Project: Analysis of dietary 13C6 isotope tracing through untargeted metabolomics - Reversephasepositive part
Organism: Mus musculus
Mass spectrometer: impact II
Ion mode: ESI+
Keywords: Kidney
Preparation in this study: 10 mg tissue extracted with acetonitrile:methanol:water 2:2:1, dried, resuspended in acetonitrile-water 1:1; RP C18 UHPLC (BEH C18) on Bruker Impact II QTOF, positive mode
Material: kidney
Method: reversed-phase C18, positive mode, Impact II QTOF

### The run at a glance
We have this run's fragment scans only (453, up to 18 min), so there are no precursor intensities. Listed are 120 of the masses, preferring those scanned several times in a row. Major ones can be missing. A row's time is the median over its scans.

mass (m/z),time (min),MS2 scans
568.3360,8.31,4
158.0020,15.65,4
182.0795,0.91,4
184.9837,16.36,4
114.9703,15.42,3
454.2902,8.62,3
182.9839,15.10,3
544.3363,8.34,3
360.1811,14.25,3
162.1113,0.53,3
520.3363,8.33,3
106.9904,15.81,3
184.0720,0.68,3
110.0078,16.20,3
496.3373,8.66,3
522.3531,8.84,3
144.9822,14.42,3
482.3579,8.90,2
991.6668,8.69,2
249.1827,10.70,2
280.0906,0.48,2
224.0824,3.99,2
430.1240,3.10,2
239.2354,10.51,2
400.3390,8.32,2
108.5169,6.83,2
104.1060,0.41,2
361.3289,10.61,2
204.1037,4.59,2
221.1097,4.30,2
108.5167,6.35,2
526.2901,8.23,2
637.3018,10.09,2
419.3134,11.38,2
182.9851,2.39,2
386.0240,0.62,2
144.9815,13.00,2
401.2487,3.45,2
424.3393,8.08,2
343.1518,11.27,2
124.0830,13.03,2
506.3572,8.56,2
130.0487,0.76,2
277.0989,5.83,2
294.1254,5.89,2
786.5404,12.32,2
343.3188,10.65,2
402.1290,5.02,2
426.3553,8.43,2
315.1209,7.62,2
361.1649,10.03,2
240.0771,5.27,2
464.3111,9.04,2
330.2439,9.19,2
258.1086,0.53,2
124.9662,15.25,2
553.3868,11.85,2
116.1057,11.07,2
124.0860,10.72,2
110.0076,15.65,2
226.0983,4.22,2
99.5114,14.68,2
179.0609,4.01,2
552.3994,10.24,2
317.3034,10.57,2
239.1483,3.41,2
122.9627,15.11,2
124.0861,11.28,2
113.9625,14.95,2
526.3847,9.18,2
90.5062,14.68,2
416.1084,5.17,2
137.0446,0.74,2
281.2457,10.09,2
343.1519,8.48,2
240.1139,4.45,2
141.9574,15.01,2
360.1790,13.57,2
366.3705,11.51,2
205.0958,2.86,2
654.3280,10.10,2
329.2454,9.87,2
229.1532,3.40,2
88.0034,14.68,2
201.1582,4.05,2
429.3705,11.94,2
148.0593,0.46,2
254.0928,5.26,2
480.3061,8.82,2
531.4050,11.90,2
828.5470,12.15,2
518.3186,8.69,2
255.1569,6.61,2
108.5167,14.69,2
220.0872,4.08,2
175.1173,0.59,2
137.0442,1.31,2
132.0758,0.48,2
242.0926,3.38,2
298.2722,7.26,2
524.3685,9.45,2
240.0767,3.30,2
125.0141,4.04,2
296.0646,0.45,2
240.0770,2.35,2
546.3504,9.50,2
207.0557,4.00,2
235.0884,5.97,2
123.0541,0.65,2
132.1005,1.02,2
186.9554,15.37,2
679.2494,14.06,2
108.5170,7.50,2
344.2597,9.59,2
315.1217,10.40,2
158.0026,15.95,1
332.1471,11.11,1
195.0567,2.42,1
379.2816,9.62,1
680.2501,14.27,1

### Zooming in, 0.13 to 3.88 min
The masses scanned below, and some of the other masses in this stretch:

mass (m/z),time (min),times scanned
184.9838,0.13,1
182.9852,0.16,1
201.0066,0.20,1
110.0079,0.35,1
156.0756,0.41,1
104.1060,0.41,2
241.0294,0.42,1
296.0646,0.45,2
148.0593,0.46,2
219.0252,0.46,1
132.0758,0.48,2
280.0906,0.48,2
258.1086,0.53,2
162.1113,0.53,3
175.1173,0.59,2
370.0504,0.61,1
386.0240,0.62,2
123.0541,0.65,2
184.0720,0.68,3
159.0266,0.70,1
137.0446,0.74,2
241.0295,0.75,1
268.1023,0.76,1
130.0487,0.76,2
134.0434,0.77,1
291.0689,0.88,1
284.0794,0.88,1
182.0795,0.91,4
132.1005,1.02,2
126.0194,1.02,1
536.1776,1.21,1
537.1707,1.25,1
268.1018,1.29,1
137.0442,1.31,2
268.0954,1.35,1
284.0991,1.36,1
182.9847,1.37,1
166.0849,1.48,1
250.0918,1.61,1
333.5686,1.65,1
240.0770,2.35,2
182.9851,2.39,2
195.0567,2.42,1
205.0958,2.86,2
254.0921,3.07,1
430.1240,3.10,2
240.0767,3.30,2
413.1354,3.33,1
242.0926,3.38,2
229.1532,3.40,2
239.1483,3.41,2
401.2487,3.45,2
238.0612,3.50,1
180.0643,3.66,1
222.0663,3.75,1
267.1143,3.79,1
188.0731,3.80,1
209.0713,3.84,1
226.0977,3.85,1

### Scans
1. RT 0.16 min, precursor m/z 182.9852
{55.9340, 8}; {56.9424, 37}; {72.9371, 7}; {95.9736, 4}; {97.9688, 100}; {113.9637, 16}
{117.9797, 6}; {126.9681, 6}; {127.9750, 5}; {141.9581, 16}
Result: Reads as inorganic or metal-containing ion.

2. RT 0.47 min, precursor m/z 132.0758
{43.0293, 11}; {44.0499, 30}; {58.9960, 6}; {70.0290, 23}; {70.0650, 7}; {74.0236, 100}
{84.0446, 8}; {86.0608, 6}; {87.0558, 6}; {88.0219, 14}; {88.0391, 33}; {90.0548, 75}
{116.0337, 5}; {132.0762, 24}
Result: Tentatively Creatine, CN(CC(=O)O)C(=N)N (C4H9N3O2, [M+H]+).
Annotated peaks: 44.0499 = C2H6N+ | 70.0290 = C3H4NO+ | 74.0236 = C2H4NO2+ | 87.0558 = C3H7N2O+ | 88.0391 = C3H6NO2+ | 90.0548 = C3H8NO2+ | 132.0762 = C4H10N3O2+ precursor
Ranked candidates for C4H9N3O2 [M+H]+: Creatine, CN(CC(=O)O)C(=N)N, p=0.61 | 2-carbamimidamidopropanoic acid, CC(NC(=N)N)C(=O)O, p=0.06 | none of these, p=0.33

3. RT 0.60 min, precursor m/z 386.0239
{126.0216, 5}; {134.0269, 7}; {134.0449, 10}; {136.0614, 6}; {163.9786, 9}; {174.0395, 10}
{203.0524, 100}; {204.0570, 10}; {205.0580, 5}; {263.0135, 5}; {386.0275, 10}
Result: Ion formula probably C10H14KN5O7P+. Another ion of the same compound would help confirm this.

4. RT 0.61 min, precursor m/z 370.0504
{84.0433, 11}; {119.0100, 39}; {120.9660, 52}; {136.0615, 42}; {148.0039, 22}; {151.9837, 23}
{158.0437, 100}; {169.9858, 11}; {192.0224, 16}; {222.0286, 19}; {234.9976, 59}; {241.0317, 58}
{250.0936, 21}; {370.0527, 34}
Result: [M+Na]+ of C10H14N5O7P. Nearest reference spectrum adenosine 5'-monophosphate, Nc1ncnc2c1ncn2C1OC(COP(=O)(O)O)C(O)C1O; the fit is partial, so an isomer is as likely.
Annotated peaks: 119.0100 = C5H4NaO2+ | 136.0615 = C5H6N5+ | 158.0437 = C5H5N5Na+ | 370.0527 = C10H14N5NaO7P+ precursor

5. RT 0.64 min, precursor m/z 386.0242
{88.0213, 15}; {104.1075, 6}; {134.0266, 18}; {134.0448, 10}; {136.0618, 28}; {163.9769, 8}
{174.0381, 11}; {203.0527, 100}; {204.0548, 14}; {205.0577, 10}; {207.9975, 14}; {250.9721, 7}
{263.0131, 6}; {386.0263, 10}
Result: Elutes with scan 4, and together they fit one molecule, C10H14N5O7P, as [M+Na]+ there and [M+K]+ here. Going by this scan only: Fragments with one fitting formula: 136.0618 C5H6N5+, 104.1075 C5H14NO+. Often a marker: 136.0618 (protonated adenine); isomers are possible. Formula: undetermined. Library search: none.

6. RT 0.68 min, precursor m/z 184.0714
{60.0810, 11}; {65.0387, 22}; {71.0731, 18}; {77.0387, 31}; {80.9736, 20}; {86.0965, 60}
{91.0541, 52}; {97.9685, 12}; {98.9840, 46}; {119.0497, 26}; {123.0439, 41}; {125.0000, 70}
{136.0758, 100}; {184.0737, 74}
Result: Composition C5H15NO4P+; not identified further.
Annotated peaks: 60.0810 = C3H10N+ | 65.0387 = C5H5+ | 80.9736 = H2O3P+ | 86.0965 = C5H12N+ | 98.9840 = H4O4P+ | 125.0000 = C2H6O4P+ | 184.0737 = C5H15NO4P+ precursor

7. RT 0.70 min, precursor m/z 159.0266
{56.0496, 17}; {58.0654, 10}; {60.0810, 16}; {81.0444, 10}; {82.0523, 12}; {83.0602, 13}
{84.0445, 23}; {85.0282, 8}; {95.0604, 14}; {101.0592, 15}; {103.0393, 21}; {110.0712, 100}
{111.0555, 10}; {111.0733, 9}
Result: Ion formula probably C5H4N4NaO+. Possibly formed in the source. Some main peaks are unassigned, so the spectrum may be mixed.

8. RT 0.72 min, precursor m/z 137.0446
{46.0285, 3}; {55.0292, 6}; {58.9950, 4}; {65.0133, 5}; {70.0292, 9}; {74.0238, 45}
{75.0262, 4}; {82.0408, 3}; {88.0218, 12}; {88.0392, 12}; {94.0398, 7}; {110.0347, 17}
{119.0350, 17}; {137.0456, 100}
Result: Likely Hypoxanthine, Oc1ncnc2nc[nH]c12 (C5H4N4O, [M+H]+).

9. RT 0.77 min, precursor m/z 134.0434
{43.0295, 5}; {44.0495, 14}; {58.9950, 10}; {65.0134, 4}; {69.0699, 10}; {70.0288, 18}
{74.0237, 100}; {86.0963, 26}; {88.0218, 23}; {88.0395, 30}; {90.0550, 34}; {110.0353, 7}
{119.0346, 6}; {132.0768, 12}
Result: Tentatively Aspartic acid, NC(CC(=O)O)C(=O)O (C4H7NO4, [M+H]+).
Annotated peaks: 44.0495 = C2H6N+ | 70.0288 = C3H4NO+ | 74.0237 = C2H4NO2+ | 88.0395 = C3H6NO2+ | 90.0550 = C3H8NO2+
Ranked candidates for C4H7NO4 [M+H]+: Aspartic acid, NC(CC(=O)O)C(=O)O, p=0.68 | none of these, p=0.32

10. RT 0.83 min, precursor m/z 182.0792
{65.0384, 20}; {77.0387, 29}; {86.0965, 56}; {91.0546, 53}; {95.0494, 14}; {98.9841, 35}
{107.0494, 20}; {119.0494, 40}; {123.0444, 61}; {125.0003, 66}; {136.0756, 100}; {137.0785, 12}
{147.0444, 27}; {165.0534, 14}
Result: Likely Tyrosine, NC(Cc1ccc(O)cc1)C(=O)O (C9H11NO3, [M+H]+).
Annotated peaks: 65.0384 = C5H5+ | 77.0387 = C6H5+ phenyl | 91.0546 = C7H7+ benzyl/tropylium | 95.0494 = C6H7O+ from *c1ccc(O)cc1 | 107.0494 = C7H7O+ hydroxybenzyl | 119.0494 = C8H7O+ | 123.0444 = C7H7O2+ | 136.0756 = C8H10NO+ tyrosine immonium | 147.0444 = C9H7O2+
Ranked candidates for C9H11NO3 [M+H]+: Tyrosine, NC(Cc1ccc(O)cc1)C(=O)O, p=0.87 | none of these, p=0.13

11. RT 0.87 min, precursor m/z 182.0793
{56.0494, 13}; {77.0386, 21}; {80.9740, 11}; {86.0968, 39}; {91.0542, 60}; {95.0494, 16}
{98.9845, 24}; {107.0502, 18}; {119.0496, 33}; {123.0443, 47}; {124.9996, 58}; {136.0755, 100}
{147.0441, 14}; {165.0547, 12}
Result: Tentatively Tyrosine, NC(Cc1ccc(O)cc1)C(=O)O (C9H11NO3, [M+H]+). Likely class: Carboxylic acids and derivatives.
Annotated peaks: 56.0494 = C3H6N+ | 77.0386 = C6H5+ | 91.0542 = C7H7+ | 95.0494 = C6H7O+ | 119.0496 = C8H7O+ | 123.0443 = C7H7O2+ | 136.0755 = C8H10NO+ | 147.0441 = C9H7O2+ | 165.0547 = C9H9O3+
Ranked candidates for C9H11NO3 [M+H]+: Tyrosine, NC(Cc1ccc(O)cc1)C(=O)O, p=0.57 | none of these, p=0.43

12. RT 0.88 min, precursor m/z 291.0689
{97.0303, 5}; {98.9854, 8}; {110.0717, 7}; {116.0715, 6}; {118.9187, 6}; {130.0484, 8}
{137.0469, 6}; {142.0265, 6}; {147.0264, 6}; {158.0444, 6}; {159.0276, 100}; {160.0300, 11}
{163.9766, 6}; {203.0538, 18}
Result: Tentatively Inosine, O=c1nc[nH]c2c1ncn2C1OC(CO)C(O)C1O (C10H12N4O5, [M+Na]+). A better scan would help confirm this.
Annotated peaks: 110.0717 = C5H8N3+ | 116.0715 = C5H10NO2+ | 142.0265 = C7H5NNaO+ | 147.0264 = C3H8NaO5+ | 158.0444 = C6H8NO4+ | 159.0276 = C5H4N4NaO+ | 203.0538 = C7H8N4NaO2+
Ranked candidates for C10H12N4O5 [M+Na]+: Inosine, O=c1nc[nH]c2c1ncn2C1OC(CO)C(O)C1O, p=0.57 | Allopurinol riboside, OCC1OC(n2ncc3c(O)ncnc32)C(O)C1O, p=0.03 | none of these, p=0.40

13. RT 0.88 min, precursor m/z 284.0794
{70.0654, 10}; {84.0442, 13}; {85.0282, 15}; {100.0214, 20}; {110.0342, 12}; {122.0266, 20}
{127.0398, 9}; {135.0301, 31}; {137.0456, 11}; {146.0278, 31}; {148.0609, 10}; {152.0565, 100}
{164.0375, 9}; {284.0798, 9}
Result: Fragments with one fitting formula: 135.0301 C5H3N4O+, 110.0342 C4H4N3O+, 85.0282 C4H5O2+, 84.0442 C4H6NO+, 70.0654 C4H8N+. Formula: undetermined. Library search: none.

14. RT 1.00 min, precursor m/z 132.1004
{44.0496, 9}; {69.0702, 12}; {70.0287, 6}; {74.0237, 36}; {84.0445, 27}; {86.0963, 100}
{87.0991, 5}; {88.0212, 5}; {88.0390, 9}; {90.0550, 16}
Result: Tentatively Leucine, CC(C)CC(N)C(=O)O or a related isomer (C6H13NO2, [M+H]+).
Annotated peaks: 44.0496 = C2H6N+ | 69.0702 = C5H9+ | 70.0287 = C3H4NO+ | 74.0237 = C2H4NO2+ | 84.0445 = C4H6NO+ | 86.0963 = C5H12N+ | 88.0390 = C3H6NO2+ | 90.0550 = C3H8NO2+

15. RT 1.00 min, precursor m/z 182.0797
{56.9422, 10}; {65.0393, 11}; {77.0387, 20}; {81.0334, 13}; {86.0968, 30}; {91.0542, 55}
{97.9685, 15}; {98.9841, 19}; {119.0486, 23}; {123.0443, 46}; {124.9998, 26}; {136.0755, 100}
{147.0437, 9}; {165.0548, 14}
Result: Likely Tyrosine, NC(Cc1ccc(O)cc1)C(=O)O (C9H11NO3, [M+H]+). Likely class: Carboxylic acids and derivatives.
Annotated peaks: 65.0393 = C5H5+ | 77.0387 = C6H5+ phenyl | 81.0334 = C5H5O+ | 91.0542 = C7H7+ benzyl/tropylium | 119.0486 = C8H7O+ | 123.0443 = C7H7O2+ | 136.0755 = C8H10NO+ tyrosine immonium | 147.0437 = C9H7O2+ | 165.0548 = C9H9O3+
Ranked candidates for C9H11NO3 [M+H]+: Tyrosine, NC(Cc1ccc(O)cc1)C(=O)O, p=0.87 | none of these, p=0.13

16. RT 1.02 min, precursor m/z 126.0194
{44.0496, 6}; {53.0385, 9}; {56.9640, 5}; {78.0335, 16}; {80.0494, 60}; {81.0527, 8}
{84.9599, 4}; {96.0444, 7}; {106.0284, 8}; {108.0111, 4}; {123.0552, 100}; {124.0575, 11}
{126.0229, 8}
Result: Fragments with one fitting formula: 78.0335 C5H4N+. Formula: undetermined. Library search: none.

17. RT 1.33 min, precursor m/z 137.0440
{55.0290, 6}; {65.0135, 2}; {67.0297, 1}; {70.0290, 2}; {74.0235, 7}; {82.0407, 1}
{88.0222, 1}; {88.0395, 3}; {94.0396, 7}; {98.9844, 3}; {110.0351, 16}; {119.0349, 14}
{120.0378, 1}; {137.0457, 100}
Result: Likely Hypoxanthine, Oc1ncnc2nc[nH]c12 (C5H4N4O, [M+H]+).
Annotated peaks: 55.0290 = C2H3N2+ | 65.0135 = C3HN2+ | 67.0297 = C3H3N2+ | 70.0290 = C3H4NO+ | 82.0407 = C3H4N3+ | 94.0396 = C4H4N3+ | 110.0351 = C4H4N3O+ | 119.0349 = C5H3N4+ | 137.0457 = C5H5N4O+ precursor
Ranked candidates for C5H4N4O [M+H]+: Hypoxanthine, Oc1ncnc2nc[nH]c12, p=0.72 | Allopurinol, Oc1ncnc2n[nH]cc12, p=0.08 | 3,4-dihydroimidazo[4,5-b]pyrazin-5-one, O=c1cnc2nc[nH]c2[nH]1, p=0.05 | none of these, p=0.15

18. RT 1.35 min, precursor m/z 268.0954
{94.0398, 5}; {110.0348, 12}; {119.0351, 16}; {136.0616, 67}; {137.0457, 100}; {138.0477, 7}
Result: Fragments with one fitting formula: 119.0351 C5H3N4+, 110.0348 C4H4N3O+. Formula: undetermined. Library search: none.

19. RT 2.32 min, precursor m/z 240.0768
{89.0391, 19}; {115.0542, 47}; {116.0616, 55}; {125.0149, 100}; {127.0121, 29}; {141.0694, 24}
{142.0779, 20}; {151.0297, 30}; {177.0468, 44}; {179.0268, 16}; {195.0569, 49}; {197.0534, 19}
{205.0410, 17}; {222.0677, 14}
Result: Likely Hydroxynorketamine, NC1(c2ccccc2Cl)CCCC(O)C1=O (C12H14ClNO2, [M+H]+). Likely class: Benzene and substituted derivatives.
Annotated peaks: 89.0391 = C7H5+ | 115.0542 = C9H7+ | 116.0616 = C9H8+• | 125.0149 = C7H6Cl+ chlorobenzyl | 141.0694 = C11H9+ | 142.0779 = C11H10+• | 177.0468 = C11H10Cl+ | 195.0569 = C11H12ClO+ | 205.0410 = C12H10ClO+ | 222.0677 = C12H13ClNO+
Ranked candidates for C12H14ClNO2 [M+H]+: Hydroxynorketamine, NC1(c2ccccc2Cl)CCCC(O)C1=O, p=0.72 | none of these, p=0.28

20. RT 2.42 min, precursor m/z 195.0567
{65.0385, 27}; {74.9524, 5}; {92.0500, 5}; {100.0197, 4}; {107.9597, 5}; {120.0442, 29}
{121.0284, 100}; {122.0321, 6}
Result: Ion formula probably C11H12ClO+. Possibly formed in the source. Some main peaks are unassigned, so the spectrum may be mixed.

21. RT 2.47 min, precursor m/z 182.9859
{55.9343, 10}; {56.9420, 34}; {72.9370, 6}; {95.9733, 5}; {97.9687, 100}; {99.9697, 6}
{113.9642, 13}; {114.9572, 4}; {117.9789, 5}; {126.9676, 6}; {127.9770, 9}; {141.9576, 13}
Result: Reads as inorganic or metal-containing ion.

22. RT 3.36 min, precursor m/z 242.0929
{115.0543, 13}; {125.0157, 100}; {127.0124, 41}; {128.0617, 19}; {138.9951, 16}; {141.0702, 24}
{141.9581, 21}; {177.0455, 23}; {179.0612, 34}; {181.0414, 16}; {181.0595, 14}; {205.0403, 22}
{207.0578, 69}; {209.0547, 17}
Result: Neutral losses: H2O + NH3 to 207.0578. Fragments with one fitting formula: 141.0702 C11H9+, 115.0543 C9H7+. Formula: undetermined. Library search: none.

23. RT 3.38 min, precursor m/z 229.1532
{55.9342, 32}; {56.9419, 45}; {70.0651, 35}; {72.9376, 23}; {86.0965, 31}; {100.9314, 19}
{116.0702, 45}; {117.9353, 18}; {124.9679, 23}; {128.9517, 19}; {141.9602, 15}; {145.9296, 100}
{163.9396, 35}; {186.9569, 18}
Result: Reads as inorganic or metal-containing ion.

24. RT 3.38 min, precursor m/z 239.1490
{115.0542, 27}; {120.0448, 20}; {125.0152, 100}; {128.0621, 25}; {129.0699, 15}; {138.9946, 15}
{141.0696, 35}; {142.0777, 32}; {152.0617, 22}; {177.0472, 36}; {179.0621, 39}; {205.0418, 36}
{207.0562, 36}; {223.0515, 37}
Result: Formula: undetermined. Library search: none.

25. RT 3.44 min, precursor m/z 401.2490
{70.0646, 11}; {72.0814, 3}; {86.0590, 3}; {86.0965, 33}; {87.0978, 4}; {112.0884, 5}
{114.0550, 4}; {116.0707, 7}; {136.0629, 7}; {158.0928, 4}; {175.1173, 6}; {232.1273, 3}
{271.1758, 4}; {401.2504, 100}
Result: Ion formula probably C17H33N6O5+.
Annotated peaks: 70.0646 = C4H8N+ | 72.0814 = C4H10N+ | 86.0965 = C5H12N+ | 114.0550 = C5H8NO2+ | 116.0707 = C5H10NO2+ | 136.0629 = C7H8N2O+• | 158.0928 = C6H12N3O2+ | 271.1758 = C12H23N4O3+ | 401.2504 = C17H33N6O5+ precursor

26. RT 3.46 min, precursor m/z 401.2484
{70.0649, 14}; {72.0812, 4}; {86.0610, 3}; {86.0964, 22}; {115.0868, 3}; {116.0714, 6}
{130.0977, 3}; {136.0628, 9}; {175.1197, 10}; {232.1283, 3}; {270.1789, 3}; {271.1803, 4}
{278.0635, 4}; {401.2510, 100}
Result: Ion formula probably C17H33N6O5+.
Annotated peaks: 70.0649 = C4H8N+ | 72.0812 = C4H10N+ | 86.0964 = C5H12N+ | 115.0868 = C5H11N2O+ | 116.0714 = C5H10NO2+ | 130.0977 = C5H12N3O+ | 136.0628 = C7H8N2O+• | 175.1197 = C6H15N4O2+ | 232.1283 = C9H18N3O4+ | 270.1789 = C11H22N6O2+• | 271.1803 = C15H21N5+• | 401.2510 = C17H33N6O5+ precursor

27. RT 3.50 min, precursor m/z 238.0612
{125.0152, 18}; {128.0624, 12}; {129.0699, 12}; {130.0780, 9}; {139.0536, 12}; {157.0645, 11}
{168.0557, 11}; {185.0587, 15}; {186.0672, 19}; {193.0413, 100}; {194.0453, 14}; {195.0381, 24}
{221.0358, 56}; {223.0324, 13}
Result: Composition C12H13ClNO2+; not identified further.
Annotated peaks: 125.0152 = C7H6Cl+ | 128.0624 = C10H8+• | 129.0699 = C10H9+ | 139.0536 = C11H7+ | 157.0645 = C11H9O+ | 193.0413 = C11H10ClO+ | 221.0358 = C12H10ClO2+

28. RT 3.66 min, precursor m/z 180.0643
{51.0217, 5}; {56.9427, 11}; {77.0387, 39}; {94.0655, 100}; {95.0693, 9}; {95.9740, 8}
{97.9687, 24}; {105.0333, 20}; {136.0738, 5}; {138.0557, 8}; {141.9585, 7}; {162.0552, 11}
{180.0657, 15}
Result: C9H10NO3+; most likely C9H9NO3 as [M+H]+. No structure assigned.
Annotated peaks: 77.0387 = C6H5+ | 94.0655 = C6H8N+ | 105.0333 = C7H5O+ | 138.0557 = C7H8NO2+ | 162.0552 = C9H8NO2+ | 180.0657 = C9H10NO3+ precursor
Ranked candidates for C9H9NO3 [M+H]+: 4-Acetamidobenzoic acid, CC(=O)Nc1ccc(C(=O)O)cc1, p=0.19 | none of these, p=0.81

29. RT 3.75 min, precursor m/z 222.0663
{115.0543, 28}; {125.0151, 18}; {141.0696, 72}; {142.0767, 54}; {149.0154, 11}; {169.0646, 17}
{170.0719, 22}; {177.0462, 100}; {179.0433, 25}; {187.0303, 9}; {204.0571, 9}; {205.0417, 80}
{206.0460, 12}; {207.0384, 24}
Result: Likely Dehydronorketamine, NC1(c2ccccc2Cl)CCC=CC1=O (C12H12ClNO, [M+H]+).
Annotated peaks: 115.0543 = C9H7+ | 125.0151 = C7H6Cl+ chlorobenzyl | 141.0696 = C11H9+ | 142.0767 = C11H10+• | 149.0154 = C9H6Cl+ | 169.0646 = C9H12ClN+• | 170.0719 = C12H10O+• | 177.0462 = C11H10Cl+ | 187.0303 = C12H8Cl+ | 204.0571 = C12H11ClN+ | 205.0417 = C12H10ClO+
Ranked candidates for C12H12ClNO [M+H]+: Dehydronorketamine, NC1(c2ccccc2Cl)CCC=CC1=O, p=0.75 | none of these, p=0.25

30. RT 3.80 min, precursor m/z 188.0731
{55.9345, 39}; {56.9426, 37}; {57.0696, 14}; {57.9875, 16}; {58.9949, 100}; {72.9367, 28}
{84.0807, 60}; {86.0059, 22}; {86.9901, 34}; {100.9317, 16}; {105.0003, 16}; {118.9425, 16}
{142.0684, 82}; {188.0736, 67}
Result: C8H14NO2S+; most likely C8H13NO2S as [M+H]+. No structure assigned.
Annotated peaks: 57.0696 = C4H9+ | 58.9949 = C2H3S+ | 84.0807 = C5H10N+ | 86.0059 = C3H4NS+ | 86.9901 = C3H3OS+ | 105.0003 = C3H5O2S+ | 142.0684 = C7H12NS+ | 188.0736 = C8H14NO2S+ precursor

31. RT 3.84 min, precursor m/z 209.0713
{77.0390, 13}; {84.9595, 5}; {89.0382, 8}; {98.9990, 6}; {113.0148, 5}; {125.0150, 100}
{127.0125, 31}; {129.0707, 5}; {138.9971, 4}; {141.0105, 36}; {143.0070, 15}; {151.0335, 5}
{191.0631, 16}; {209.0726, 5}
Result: C12H14ClO+; most likely C12H13ClO as [M+H]+. No structure assigned.
Annotated peaks: 77.0390 = C6H5+ | 89.0382 = C7H5+ | 98.9990 = C5H4Cl+ | 113.0148 = C6H6Cl+ | 125.0150 = C7H6Cl+ | 129.0707 = C10H9+ | 141.0105 = C7H6ClO+ | 191.0631 = C12H12Cl+ | 209.0726 = C12H14ClO+ precursor
Ranked candidates for C12H13ClO [M+H]+: (2-chlorophenyl)-cyclopentylmethanone, O=C(c1ccccc1Cl)C1CCCC1, p=0.18 | (4-chlorophenyl)-cyclopentylmethanone, O=C(c1ccc(Cl)cc1)C1CCCC1, p=0.06 | none of these, p=0.76

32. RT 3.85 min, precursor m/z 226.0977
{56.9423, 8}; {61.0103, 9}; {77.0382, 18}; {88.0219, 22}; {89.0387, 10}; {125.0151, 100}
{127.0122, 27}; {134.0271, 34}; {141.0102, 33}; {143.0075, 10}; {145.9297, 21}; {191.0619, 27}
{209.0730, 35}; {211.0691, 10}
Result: Appears at about the same time as scan 31, and the two masses fit one molecule, C12H13ClO, as [M+H]+ there and [M+NH4]+ here. That would make the ion C12H17ClNO+.
Annotated peaks: 77.0382 = C6H5+ | 89.0387 = C7H5+ | 125.0151 = C7H6Cl+ | 141.0102 = C7H6ClO+ | 191.0619 = C12H12Cl+ | 209.0730 = C12H14ClO+

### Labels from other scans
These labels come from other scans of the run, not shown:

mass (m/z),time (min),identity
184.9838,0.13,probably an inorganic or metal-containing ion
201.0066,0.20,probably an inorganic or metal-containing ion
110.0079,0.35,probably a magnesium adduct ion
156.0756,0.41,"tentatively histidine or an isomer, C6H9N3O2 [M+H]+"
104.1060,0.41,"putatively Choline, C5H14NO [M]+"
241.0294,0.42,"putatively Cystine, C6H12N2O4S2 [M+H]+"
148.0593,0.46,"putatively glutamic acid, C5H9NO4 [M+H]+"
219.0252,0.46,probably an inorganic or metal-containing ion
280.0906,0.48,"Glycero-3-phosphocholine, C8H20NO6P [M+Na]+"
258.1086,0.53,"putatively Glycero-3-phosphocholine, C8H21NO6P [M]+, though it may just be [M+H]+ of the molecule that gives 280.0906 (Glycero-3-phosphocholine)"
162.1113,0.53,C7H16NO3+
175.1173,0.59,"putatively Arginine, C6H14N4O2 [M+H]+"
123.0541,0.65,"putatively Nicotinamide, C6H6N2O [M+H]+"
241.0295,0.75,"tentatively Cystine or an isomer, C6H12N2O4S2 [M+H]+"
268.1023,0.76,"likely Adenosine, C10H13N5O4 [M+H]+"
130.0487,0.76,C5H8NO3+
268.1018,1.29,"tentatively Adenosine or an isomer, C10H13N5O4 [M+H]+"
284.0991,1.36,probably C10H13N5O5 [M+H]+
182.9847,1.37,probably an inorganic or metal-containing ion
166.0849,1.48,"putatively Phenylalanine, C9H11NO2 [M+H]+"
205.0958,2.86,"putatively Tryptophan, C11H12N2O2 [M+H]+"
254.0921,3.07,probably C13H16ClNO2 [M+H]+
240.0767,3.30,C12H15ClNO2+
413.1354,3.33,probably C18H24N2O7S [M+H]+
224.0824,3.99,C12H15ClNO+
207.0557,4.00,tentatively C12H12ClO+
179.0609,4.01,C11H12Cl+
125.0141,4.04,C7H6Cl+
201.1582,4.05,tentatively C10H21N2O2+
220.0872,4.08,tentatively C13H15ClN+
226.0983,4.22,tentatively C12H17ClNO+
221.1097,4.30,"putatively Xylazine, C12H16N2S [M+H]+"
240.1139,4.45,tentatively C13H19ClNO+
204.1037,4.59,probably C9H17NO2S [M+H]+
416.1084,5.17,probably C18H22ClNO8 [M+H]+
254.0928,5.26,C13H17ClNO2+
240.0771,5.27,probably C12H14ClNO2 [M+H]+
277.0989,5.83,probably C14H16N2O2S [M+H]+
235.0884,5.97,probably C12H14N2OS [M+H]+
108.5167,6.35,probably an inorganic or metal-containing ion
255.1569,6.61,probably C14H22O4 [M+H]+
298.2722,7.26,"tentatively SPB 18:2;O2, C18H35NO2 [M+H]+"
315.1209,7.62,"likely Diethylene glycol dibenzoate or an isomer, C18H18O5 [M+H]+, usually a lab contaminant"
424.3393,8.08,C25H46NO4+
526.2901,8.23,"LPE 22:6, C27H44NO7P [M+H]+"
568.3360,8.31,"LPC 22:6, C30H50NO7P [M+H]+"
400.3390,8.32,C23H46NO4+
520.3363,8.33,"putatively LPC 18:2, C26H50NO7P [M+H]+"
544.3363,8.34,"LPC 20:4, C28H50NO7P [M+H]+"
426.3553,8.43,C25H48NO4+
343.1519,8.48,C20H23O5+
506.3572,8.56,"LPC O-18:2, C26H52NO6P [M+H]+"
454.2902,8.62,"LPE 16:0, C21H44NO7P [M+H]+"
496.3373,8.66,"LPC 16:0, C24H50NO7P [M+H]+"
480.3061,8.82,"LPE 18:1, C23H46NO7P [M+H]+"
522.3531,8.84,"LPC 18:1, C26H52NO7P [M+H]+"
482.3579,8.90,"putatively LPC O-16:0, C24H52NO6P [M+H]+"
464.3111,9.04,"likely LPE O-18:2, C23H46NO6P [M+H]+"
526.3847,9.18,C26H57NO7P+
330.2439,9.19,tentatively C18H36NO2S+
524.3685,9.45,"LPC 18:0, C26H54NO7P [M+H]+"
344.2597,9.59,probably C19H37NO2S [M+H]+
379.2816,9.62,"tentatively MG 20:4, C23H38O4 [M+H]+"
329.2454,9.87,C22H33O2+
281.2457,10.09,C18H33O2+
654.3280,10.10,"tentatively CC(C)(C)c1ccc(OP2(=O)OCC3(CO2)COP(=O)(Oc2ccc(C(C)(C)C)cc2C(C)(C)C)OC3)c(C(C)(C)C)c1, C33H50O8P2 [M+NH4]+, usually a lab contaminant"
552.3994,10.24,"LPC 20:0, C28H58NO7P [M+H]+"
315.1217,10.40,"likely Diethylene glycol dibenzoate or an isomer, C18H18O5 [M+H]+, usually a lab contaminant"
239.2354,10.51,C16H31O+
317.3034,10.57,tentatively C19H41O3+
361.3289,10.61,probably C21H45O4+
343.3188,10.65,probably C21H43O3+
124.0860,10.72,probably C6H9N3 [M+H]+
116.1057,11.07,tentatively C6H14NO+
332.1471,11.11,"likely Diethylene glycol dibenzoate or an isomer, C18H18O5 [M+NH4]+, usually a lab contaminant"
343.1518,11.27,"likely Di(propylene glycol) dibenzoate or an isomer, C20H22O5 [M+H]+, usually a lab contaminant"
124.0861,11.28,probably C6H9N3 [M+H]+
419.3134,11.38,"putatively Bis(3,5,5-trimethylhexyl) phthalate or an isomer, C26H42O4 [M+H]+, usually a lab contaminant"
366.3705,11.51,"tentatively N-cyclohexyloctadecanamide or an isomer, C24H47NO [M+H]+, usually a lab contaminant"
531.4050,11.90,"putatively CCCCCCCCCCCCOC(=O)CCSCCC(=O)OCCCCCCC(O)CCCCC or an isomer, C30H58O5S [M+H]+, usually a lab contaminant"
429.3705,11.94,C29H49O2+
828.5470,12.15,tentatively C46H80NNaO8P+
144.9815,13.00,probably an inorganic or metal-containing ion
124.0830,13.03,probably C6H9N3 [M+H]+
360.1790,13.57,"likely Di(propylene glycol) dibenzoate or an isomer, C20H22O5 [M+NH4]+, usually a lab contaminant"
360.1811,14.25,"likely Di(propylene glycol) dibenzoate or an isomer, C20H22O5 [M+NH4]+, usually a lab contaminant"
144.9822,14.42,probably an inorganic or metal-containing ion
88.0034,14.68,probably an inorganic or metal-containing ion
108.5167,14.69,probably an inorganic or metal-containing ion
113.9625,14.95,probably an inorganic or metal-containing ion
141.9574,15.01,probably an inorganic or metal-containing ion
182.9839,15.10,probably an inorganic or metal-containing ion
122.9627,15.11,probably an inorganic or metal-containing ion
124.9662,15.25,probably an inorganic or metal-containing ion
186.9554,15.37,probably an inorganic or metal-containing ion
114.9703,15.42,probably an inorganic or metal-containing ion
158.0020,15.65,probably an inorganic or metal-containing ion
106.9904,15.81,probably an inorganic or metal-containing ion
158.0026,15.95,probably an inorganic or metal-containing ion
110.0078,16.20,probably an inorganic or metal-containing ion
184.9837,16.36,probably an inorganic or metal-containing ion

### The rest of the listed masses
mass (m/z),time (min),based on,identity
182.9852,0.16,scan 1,probably an inorganic or metal-containing ion
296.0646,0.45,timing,probably [M+K]+ of the molecule that gives 280.0906 (Glycero-3-phosphocholine)
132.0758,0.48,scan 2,"tentatively Creatine, C4H9N3O2 [M+H]+"
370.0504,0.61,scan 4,"tentatively adenosine 5'-monophosphate or an isomer, C10H14N5O7P [M+Na]+"
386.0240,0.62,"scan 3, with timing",probably [M+K]+ of the molecule that gives 370.0504 (tentatively adenosine 5'-monophosphate or an isomer)
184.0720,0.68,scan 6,C5H15NO4P+
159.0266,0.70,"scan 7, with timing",probably [M+Na]+ of the molecule that gives 137.0446 (likely Hypoxanthine)
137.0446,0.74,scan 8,"likely Hypoxanthine, C5H4N4O [M+H]+"
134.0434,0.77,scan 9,"tentatively Aspartic acid, C4H7NO4 [M+H]+"
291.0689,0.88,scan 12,"tentatively Inosine, C10H12N4O5 [M+Na]+"
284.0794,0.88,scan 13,no label
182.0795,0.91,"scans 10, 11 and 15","likely Tyrosine, C9H11NO3 [M+H]+"
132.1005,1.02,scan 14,"tentatively Leucine or an isomer, C6H13NO2 [M+H]+"
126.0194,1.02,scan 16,no label
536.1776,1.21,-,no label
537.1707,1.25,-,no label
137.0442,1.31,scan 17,"likely Hypoxanthine, C5H4N4O [M+H]+"
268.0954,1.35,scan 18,no label
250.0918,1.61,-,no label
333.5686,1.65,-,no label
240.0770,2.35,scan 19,"likely Hydroxynorketamine, C12H14ClNO2 [M+H]+"
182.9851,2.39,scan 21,probably an inorganic or metal-containing ion
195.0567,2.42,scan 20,tentatively C11H12ClO+ (the spectrum may be mixed)
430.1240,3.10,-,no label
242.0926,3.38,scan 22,no label
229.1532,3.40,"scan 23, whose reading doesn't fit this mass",no label
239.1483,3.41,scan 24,no label
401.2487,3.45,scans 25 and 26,tentatively C17H33N6O5+
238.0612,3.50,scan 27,C12H13ClNO2+
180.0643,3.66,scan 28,probably C9H9NO3 [M+H]+
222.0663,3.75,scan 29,"likely Dehydronorketamine, C12H12ClNO [M+H]+"
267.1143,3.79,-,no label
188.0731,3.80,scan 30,probably C8H13NO2S [M+H]+
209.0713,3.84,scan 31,probably C12H13ClO [M+H]+
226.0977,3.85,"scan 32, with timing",probably [M+NH4]+ of the molecule that gives 209.0713 (C12H13ClO)
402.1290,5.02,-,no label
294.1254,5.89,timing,probably [M+NH4]+ of the molecule that gives 277.0989 (C14H16N2O2S)
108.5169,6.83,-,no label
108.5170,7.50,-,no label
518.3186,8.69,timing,probably [M+Na]+ of the molecule that gives 496.3373 (LPC 16:0)
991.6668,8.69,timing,probably [2M+H]+ of the molecule that gives 496.3373 (LPC 16:0)
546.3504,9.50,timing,probably [M+Na]+ of the molecule that gives 524.3685 (LPC 18:0)
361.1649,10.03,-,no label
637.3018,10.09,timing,"probably [M+H]+ of the molecule that gives 654.3280 (C33H50O8P2), usually a lab contaminant"
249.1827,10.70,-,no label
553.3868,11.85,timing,"probably [M+Na]+ of the molecule that gives 531.4050 (putatively CCCCCCCCCCCCOC(=O)CCSCCC(=O)OCCCCCCC(O)CCCCC or an isomer), usually a lab contaminant"
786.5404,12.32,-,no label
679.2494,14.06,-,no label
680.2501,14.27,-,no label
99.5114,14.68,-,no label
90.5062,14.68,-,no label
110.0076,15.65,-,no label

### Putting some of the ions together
- At 0.48 min, 2 masses probably come from one molecule, Glycero-3-phosphocholine (C8H20NO6P): 280.0906 [M+Na]+ and 296.0646 [M+K]+.
- At 0.61 min, 2 masses probably come from one molecule, tentatively adenosine 5'-monophosphate or an isomer (C10H14N5O7P): 370.0504 [M+Na]+ and 386.0240 [M+K]+.
- At 0.74 min, 2 masses probably come from one molecule, likely Hypoxanthine (C5H4N4O): 137.0446 [M+H]+ and 159.0266 [M+Na]+.
- At 3.84 min, 2 masses probably come from one molecule, C12H13ClO: 209.0713 [M+H]+ and 226.0977 [M+NH4]+.
- At 5.83 min, 2 masses probably come from one molecule, C14H16N2O2S: 277.0989 [M+H]+ and 294.1254 [M+NH4]+.
- At 8.66 min, 3 masses probably come from one molecule, LPC 16:0 (C24H50NO7P): 496.3373 [M+H]+, 518.3186 [M+Na]+ and 991.6668 [2M+H]+.
- At 9.45 min, 2 masses probably come from one molecule, LPC 18:0 (C26H54NO7P): 524.3685 [M+H]+ and 546.3504 [M+Na]+.
- At 10.10 min, 2 masses probably come from one molecule, tentatively CC(C)(C)c1ccc(OP2(=O)OCC3(CO2)COP(=O)(Oc2ccc(C(C)(C)C)cc2C(C)(C)C)OC3)c(C(C)(C)C)c1 (C33H50O8P2), usually a lab contaminant: 654.3280 [M+NH4]+ and 637.3018 [M+H]+.
- At 11.90 min, 2 masses probably come from one molecule, putatively CCCCCCCCCCCCOC(=O)CCSCCC(=O)OCCCCCCC(O)CCCCC or an isomer (C30H58O5S), usually a lab contaminant: 531.4050 [M+H]+ and 553.3868 [M+Na]+.